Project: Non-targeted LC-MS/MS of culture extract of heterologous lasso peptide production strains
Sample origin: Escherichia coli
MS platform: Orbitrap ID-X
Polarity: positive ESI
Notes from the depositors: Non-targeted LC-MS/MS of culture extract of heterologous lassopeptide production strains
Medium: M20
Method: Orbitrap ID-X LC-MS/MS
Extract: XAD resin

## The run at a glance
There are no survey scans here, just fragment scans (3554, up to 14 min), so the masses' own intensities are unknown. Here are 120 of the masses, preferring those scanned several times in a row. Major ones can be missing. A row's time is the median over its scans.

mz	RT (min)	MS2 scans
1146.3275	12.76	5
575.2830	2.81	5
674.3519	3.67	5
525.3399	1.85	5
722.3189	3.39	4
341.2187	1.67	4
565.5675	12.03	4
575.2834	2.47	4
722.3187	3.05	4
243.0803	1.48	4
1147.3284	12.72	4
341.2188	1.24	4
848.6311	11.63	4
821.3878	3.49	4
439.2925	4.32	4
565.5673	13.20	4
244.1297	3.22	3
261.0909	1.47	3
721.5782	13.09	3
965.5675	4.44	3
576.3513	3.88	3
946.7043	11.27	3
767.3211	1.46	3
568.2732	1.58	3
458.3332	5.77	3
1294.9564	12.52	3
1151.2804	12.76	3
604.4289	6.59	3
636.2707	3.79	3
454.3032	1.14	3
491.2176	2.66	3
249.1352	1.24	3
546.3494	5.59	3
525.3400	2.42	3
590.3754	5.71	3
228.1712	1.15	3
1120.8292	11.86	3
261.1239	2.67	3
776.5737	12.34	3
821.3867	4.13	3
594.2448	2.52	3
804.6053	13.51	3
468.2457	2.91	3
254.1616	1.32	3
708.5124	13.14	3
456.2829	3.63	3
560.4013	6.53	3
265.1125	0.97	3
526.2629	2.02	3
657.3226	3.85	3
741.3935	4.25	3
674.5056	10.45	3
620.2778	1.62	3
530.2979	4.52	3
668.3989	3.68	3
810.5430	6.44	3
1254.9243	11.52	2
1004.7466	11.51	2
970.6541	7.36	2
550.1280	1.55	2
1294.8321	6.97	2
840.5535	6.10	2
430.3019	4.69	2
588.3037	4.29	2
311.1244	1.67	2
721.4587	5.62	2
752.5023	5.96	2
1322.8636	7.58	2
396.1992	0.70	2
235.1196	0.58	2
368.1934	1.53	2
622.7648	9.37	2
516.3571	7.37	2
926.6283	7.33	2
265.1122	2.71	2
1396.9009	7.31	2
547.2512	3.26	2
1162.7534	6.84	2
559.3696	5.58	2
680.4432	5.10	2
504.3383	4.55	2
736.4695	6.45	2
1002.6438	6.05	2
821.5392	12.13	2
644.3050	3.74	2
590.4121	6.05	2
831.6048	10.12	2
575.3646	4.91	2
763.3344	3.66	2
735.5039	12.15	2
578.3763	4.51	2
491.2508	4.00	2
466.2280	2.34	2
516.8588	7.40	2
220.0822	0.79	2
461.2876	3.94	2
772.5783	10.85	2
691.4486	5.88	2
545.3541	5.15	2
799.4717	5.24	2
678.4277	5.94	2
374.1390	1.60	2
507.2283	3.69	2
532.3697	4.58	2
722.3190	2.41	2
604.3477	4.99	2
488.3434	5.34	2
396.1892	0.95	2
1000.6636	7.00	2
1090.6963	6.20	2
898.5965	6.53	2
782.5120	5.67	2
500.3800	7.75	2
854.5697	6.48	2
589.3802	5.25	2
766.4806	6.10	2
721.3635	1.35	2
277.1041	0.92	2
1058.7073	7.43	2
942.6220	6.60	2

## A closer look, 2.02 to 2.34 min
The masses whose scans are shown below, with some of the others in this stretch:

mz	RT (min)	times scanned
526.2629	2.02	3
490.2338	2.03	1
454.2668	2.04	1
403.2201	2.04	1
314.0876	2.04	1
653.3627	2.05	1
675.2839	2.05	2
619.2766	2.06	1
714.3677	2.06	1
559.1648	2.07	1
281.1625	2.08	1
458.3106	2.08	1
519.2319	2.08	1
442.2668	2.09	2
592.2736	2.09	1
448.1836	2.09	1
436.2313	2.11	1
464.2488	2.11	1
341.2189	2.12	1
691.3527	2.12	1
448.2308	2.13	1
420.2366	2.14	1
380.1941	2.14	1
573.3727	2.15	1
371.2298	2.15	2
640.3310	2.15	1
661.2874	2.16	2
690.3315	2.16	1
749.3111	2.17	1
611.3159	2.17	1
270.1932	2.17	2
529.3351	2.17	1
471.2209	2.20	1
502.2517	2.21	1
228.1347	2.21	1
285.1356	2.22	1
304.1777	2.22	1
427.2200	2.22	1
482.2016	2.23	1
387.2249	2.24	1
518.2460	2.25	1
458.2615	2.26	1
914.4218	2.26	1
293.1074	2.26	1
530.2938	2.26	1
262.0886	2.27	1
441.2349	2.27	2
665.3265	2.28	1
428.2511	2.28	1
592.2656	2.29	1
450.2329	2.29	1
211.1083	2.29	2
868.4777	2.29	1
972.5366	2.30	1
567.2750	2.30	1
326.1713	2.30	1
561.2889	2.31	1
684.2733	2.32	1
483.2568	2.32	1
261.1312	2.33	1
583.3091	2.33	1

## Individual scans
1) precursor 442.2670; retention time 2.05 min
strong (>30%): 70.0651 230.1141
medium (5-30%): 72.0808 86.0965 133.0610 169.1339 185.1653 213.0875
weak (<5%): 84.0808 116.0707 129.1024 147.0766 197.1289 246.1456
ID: Ion C20H36N5O6+, likely [M+H]+ of C20H35N5O6; structure open. Estimated probability 0.99.
Possible structures for C20H35N5O6 [M+H]+ (probability): CC(C)CC(N)C(=O)NC(C(=O)N1CCCC1C(=O)NC(CC(N)=O)C(=O)O)C(C)C (in silico), p=0.07; CCC(C)C(N)C(=O)NC(C(=O)N1CCCC1C(=O)NC(CC(N)=O)C(=O)O)C(C)C (in silico), p=0.04; other, p=0.89

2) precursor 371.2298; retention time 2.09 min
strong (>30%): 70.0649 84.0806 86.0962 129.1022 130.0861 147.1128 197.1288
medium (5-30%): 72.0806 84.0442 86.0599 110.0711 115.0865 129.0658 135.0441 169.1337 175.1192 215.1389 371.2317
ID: Ion C17H31N4O5+, likely [M+H]+ of C17H30N4O5; structure open. Estimated probability 0.85.
Possible structures for C17H30N4O5 [M+H]+ (probability): Pyroglutamylisoleucyllysine, CCC(C)C(NC(=O)C1CCC(=O)N1)C(=O)NC(CCCCN)C(=O)O, p=0.12; other, p=0.88

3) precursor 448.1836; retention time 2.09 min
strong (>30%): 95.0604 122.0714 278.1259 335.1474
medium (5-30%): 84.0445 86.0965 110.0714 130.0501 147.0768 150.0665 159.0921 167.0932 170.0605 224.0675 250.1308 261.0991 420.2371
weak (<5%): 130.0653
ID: Tentatively NC(=O)CCC(NC(=O)C(CC(=O)O)NC(=O)C(N)Cc1c[nH]c2ccccc12)C(=O)O or a related isomer (C20H25N5O7, [M+H]+). Estimated probability 0.50.
Possible structures for C20H25N5O7 [M+H]+ (probability): NC(=O)CCC(NC(=O)C(CC(=O)O)NC(=O)C(N)Cc1c[nH]c2ccccc12)C(=O)O, p=0.19; other, p=0.81

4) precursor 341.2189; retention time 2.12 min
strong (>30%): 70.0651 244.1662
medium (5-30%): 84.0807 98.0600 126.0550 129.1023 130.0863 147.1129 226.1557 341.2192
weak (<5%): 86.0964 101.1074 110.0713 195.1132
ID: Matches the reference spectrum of prolylprolyllysine. Formula C16H28N4O4, ion [M+H]+, structure NCCCCC(NC(=O)C1CCCN1C(=O)C1CCCN1)C(=O)O. (Polypeptides)

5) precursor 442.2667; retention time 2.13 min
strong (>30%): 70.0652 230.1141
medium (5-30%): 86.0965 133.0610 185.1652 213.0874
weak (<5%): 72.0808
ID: Ion C20H36N5O6+, likely [M+H]+ of C20H35N5O6; structure open. Estimated probability 1.00.
Possible structures for C20H35N5O6 [M+H]+ (probability): CC(C)CC(N)C(=O)NC(C(=O)N1CCCC1C(=O)NC(CC(N)=O)C(=O)O)C(C)C (in silico), p=0.07; CCC(C)C(N)C(=O)NC(C(=O)N1CCCC1C(=O)NC(CC(N)=O)C(=O)O)C(C)C (in silico), p=0.04; other, p=0.89

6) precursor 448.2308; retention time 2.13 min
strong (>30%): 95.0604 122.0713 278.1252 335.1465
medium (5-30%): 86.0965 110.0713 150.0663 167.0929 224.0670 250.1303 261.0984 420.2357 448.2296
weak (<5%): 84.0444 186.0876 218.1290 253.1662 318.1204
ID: Neutral losses: CO to 420.2357. Small ions: 167.0929 C7H11N4O+, 122.0713 C6H8N3+, 110.0713 C5H8N3+, 95.0604 C5H7N2+, 86.0965 C5H12N+.

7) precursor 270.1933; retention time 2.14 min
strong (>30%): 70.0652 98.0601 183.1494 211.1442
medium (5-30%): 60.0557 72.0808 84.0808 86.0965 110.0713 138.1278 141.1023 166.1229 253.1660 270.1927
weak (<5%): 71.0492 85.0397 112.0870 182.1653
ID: Ion C12H24N5O2+, likely [M+H]+ of C12H23N5O2; structure open. Estimated probability 0.98. Likely class: Carboxylic acids and derivatives.
Possible structures for C12H23N5O2 [M+H]+ (probability): cyclo(L-Leu-Arg), CC(C)CC1NC(=O)C(CCCNC(=N)N)NC1=O, p=0.44; CCC(C)C1NC(=O)C(CCCNC(=N)N)NC1=O (in silico), p=0.07; other, p=0.49

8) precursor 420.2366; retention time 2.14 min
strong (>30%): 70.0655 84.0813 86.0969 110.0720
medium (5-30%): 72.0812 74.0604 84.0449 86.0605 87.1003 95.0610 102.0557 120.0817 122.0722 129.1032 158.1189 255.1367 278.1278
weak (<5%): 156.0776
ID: Small ions: 95.0610 C5H7N2+, 86.0969 C5H12N+, 84.0813 C5H10N+, 72.0812 C4H10N+, 70.0655 C4H8N+. Commonly read as 86.0969 (leucine or isoleucine immonium), 84.0813 (lysine or pipecolate immonium), 70.0655 (proline immonium), though other structures fit.

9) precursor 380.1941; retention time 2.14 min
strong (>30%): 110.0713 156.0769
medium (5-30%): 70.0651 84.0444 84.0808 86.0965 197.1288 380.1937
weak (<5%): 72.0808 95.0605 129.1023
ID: Tentative composition C17H26N5O5+. Estimated probability 0.84.

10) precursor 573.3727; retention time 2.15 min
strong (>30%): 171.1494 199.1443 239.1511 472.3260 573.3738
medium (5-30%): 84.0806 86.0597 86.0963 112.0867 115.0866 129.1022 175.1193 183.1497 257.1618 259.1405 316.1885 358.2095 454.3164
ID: Small ions: 171.1494 C9H19N2O+, 129.1022 C6H13N2O+, 115.0866 C5H11N2O+, 86.0963 C5H12N+, 84.0806 C5H10N+. Commonly read as 86.0963 (leucine or isoleucine immonium), 84.0806 (lysine or pipecolate immonium), though other structures fit.

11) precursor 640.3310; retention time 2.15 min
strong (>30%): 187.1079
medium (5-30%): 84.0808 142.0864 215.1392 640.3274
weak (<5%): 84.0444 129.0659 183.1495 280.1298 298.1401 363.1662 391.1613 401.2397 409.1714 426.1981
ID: Small ions: 142.0864 C7H12NO2+, 84.0808 C5H10N+.

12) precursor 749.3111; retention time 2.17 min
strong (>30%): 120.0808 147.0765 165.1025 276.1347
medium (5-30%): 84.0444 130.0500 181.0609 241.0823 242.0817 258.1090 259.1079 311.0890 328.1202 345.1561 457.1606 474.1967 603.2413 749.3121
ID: Ion C32H45N8O13+, likely [M+H]+ of C32H44N8O13; structure open. Estimated probability 0.88.
Possible structures (probability): C=C(NC(=O)C(CCC(N)=O)NC(=O)C(N)Cc1ccccc1)C(=O)NC(CCC(=O)O)C(=O)NC(CCC(=O)O)C(=O)NC(CCC(N)=O)C(=O)O as [M+H]+ (in silico), p=0.16; NC(=O)CCC(NC(=O)C(CCC(=O)O)NC(=O)C(CCC(=O)O)NC(=O)C(CO)NC(=O)C(CCC(N)=O)NC(=O)C(N)Cc1ccccc1)C(=O)O as [M+H-H2O]+, p=0.10; other, p=0.74

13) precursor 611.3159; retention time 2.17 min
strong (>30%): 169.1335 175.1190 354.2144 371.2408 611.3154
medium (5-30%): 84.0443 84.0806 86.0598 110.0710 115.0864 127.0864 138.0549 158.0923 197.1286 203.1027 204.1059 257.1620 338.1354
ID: Small ions: 169.1335 C9H17N2O+, 138.0549 C7H8NO2+, 115.0864 C5H11N2O+, 86.0598 C4H8NO+, 84.0443 C4H6NO+. Commonly read as 84.0443 (glutamate or glutamine fragment), though other structures fit. Candidate ion formulas, none certain: C26H43N8O9+, score 0.09.

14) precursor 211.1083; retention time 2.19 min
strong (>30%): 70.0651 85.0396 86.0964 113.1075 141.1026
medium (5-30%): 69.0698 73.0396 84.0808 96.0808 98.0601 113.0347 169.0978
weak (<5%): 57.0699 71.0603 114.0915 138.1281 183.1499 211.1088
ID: The ion is C10H15N2O3+. Estimated probability 0.99. Likely class: Carboxylic acids and derivatives.

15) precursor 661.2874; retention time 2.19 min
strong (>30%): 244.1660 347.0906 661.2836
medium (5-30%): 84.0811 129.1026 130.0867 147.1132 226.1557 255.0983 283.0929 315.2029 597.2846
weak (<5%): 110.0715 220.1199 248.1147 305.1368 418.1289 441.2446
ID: Ion C27H45N6O11S+, likely [M+H]+ of C27H44N6O11S; structure open. Estimated probability 0.83. Likely class: Polypeptides.

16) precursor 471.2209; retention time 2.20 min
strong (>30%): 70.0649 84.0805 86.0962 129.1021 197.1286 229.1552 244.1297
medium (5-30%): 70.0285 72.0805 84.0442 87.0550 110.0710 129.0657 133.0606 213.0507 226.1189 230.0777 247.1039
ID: Ion C19H31N6O8+, likely [M+H]+ of C19H30N6O8; structure open. This scan alone may not settle the call. Estimated probability 0.83.

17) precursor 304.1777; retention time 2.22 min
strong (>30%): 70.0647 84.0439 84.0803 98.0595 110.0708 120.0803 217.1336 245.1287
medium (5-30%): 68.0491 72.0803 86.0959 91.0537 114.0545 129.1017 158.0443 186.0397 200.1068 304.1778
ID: Tentatively N=C(N)NCCCC1NC(=O)C(Cc2ccccc2)NC1=O or a related isomer (C15H21N5O2, [M+H]+). Estimated probability 0.52. Likely class: Carboxylic acids and derivatives.

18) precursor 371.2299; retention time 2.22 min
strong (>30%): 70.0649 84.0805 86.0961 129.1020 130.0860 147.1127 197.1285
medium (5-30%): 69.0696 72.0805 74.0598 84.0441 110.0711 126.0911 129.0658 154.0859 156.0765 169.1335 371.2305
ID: Ion C17H31N4O5+, likely [M+H]+ of C17H30N4O5; structure open. Estimated probability 0.91.

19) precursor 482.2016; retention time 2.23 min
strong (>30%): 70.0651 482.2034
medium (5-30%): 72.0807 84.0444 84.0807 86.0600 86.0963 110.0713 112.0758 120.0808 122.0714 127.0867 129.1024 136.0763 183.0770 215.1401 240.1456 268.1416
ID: Small ions: 129.1024 C6H13N2O+, 112.0758 C6H10NO+, 110.0713 C5H8N3+, 84.0807 C5H10N+, 70.0651 C4H8N+. Commonly read as 110.0713 (histidine immonium), 84.0807 (lysine or pipecolate immonium), 70.0651 (proline immonium), though other structures fit.

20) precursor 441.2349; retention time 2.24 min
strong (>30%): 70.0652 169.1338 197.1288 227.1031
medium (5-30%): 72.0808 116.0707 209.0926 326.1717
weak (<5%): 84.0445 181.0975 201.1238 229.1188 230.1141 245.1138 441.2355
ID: Ion C20H33N4O7+, likely [M+H]+ of C20H32N4O7; structure open. Estimated probability 0.98. Likely class: Polypeptides.
Possible structures for C20H32N4O7 [M+H]+ (probability): CC(C)C(NC(=O)C1CCCN1)C(=O)NC(CCC(=O)O)C(=O)N1CCCC1C(=O)O (in silico), p=0.22; other, p=0.78

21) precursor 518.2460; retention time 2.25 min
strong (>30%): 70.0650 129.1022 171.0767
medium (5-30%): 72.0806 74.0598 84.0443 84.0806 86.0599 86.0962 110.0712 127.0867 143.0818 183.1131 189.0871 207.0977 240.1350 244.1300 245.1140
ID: Ion C21H36N5O10+, likely [M+H]+ of C21H35N5O10; structure open. Estimated probability 0.88. Likely class: Polypeptides. This scan alone may not settle the call.
Possible structures for C21H35N5O10 [M+H]+ (probability): CC(C)C(NC(=O)C1CCC(=O)N1)C(=O)NC(C(=O)NC(CO)C(=O)NC(C(=O)O)C(C)O)C(C)O (in silico), p=0.16; other, p=0.84

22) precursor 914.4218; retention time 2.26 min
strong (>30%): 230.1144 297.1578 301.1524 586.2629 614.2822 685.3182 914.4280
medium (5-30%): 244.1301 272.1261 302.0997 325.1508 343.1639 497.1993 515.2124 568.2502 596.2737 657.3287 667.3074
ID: No confident match or formula.

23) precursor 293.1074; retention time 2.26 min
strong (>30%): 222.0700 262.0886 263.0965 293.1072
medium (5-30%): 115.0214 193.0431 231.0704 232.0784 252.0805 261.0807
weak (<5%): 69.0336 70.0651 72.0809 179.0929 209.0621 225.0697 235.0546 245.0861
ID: Neutral losses: CH2O to 263.0965, CH4O to 261.0807. Candidate ion formulas, none certain: C13H17N4O2S+, score 0.78. If right, neutral C13H16N4O2S, [M+H]+.

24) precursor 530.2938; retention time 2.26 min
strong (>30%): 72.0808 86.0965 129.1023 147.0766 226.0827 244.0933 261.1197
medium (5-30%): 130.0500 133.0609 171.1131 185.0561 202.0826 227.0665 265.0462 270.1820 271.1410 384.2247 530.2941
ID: Tentatively CCC(C)C(N)C(=O)NCC(=O)NC(C(=O)NC(CC(N)=O)C(=O)NC(CCC(N)=O)C(=O)O)C(C)C or a related isomer (C22H39N7O8, [M+H]+). Estimated probability 0.51. Likely class: Polypeptides.
Possible structures for C22H39N7O8 [M+H]+ (probability): CCC(C)C(N)C(=O)NCC(=O)NC(C(=O)NC(CC(N)=O)C(=O)NC(CCC(N)=O)C(=O)O)C(C)C, p=0.11; CC(C)CC(N)C(=O)NCC(=O)NC(C(=O)NC(CC(N)=O)C(=O)NC(CCC(N)=O)C(=O)O)C(C)C (in silico), p=0.03; other, p=0.86

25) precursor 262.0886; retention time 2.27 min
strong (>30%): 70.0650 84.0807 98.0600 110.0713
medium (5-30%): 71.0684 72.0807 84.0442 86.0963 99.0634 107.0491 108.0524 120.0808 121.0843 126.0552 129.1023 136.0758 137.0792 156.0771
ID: Small ions: 136.0758 C8H10NO+, 120.0808 C8H10N+, 98.0600 C5H8NO+, 84.0807 C5H10N+, 70.0650 C4H8N+. Commonly read as 136.0758 (tyrosine immonium), 84.0807 (lysine or pipecolate immonium), 70.0650 (proline immonium), though other structures fit.

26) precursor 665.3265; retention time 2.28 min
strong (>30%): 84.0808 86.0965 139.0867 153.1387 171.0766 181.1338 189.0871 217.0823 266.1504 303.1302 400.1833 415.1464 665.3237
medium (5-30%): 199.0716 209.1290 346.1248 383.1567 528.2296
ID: Small ions: 171.0766 C7H11N2O3+, 153.1387 C9H17N2+, 139.0867 C7H11N2O+, 86.0965 C5H12N+, 84.0808 C5H10N+. Commonly read as 86.0965 (leucine or isoleucine immonium), 84.0808 (lysine or pipecolate immonium), though other structures fit.

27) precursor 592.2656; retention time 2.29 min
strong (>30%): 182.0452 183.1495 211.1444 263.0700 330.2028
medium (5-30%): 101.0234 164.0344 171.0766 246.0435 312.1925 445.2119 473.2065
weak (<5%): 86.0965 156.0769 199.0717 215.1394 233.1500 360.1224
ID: Small ions: 171.0766 C7H11N2O3+, 101.0234 C4H5O3+.

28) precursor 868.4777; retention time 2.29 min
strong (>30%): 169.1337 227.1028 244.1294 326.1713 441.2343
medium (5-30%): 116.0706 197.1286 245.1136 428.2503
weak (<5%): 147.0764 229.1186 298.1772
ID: Small ions: 169.1337 C9H17N2O+, 116.0706 C5H10NO2+.

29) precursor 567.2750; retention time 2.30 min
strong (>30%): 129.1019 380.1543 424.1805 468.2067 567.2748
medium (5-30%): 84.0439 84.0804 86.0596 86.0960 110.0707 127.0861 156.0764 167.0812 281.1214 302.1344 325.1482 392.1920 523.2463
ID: Ion C23H40N6NaO9+, likely [M+Na]+ of C23H40N6O9; structure open. This scan alone may not settle the call. Estimated probability 0.74.
Possible structures for C23H40N6O9 [M+Na]+ (probability): CC(C)C(NC(=O)C1CCCN1C(=O)C(NC(=O)C(CCC(N)=O)NC(=O)C(N)C(C)O)C(C)O)C(=O)O (in silico), p=0.13; other, p=0.87

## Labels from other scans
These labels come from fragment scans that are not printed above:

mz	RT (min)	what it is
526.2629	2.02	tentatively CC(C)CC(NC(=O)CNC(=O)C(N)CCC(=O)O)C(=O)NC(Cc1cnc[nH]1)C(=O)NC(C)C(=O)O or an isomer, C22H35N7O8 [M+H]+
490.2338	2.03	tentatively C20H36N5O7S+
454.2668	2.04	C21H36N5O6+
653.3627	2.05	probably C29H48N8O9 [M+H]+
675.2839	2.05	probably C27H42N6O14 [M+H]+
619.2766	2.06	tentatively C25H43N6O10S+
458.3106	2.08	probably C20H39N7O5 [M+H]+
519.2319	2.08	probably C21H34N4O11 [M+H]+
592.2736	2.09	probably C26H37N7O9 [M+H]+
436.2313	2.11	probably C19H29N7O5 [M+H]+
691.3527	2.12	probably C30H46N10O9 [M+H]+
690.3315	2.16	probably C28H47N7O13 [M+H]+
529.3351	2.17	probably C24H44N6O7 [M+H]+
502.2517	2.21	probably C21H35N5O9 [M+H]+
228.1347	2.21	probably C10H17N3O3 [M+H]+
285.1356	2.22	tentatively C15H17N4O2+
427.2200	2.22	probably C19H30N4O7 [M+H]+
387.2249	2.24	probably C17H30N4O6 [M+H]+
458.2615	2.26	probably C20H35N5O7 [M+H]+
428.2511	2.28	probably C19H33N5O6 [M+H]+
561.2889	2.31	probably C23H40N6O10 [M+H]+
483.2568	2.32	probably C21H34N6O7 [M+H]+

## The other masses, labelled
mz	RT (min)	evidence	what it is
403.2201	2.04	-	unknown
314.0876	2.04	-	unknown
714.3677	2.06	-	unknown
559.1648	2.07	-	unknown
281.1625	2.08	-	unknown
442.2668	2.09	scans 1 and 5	probably C20H35N5O6 [M+H]+
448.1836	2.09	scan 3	tentatively NC(=O)CCC(NC(=O)C(CC(=O)O)NC(=O)C(N)Cc1c[nH]c2ccccc12)C(=O)O or an isomer, C20H25N5O7 [M+H]+
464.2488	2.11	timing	probably [M+Na]+ of the molecule that gives 442.2668 (C20H35N5O6)
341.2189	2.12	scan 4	putatively prolylprolyllysine, C16H28N4O4 [M+H]+
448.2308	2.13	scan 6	unknown
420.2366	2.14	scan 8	unknown
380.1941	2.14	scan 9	tentatively C17H26N5O5+
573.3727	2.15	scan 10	unknown
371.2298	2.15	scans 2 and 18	probably C17H30N4O5 [M+H]+
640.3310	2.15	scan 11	unknown
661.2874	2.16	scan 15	probably C27H44N6O11S [M+H]+
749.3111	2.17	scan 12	probably C32H44N8O13 [M+H]+
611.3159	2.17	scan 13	unknown
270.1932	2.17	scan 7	probably C12H23N5O2 [M+H]+
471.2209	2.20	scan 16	probably C19H30N6O8 [M+H]+
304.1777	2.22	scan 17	tentatively N=C(N)NCCCC1NC(=O)C(Cc2ccccc2)NC1=O or an isomer, C15H21N5O2 [M+H]+
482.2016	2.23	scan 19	unknown
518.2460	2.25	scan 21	probably C21H35N5O10 [M+H]+
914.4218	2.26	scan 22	unknown
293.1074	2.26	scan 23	unknown
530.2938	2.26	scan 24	tentatively CCC(C)C(N)C(=O)NCC(=O)NC(C(=O)NC(CC(N)=O)C(=O)NC(CCC(N)=O)C(=O)O)C(C)C or an isomer, C22H39N7O8 [M+H]+
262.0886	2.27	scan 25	unknown
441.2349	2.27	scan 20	probably C20H32N4O7 [M+H]+
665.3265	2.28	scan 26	unknown
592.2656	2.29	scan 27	unknown
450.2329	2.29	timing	probably [M+Na]+ of the molecule that gives 428.2511 (C19H33N5O6)
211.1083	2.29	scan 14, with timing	probably [M+H-NH3]+ of the molecule that gives 228.1347 (C10H17N3O3)
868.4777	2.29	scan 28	unknown
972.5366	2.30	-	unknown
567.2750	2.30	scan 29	probably C23H40N6O9 [M+Na]+
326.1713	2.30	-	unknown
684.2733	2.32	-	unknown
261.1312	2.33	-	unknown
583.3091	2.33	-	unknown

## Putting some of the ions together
- At 2.09 min, 2 masses probably come from one molecule, C20H35N5O6: 442.2668 [M+H]+ and 464.2488 [M+Na]+.
- At 2.21 min, 2 masses probably come from one molecule, C10H17N3O3: 228.1347 [M+H]+ and 211.1083 [M+H-NH3]+.
- At 2.28 min, 2 masses probably come from one molecule, C19H33N5O6: 428.2511 [M+H]+ and 450.2329 [M+Na]+.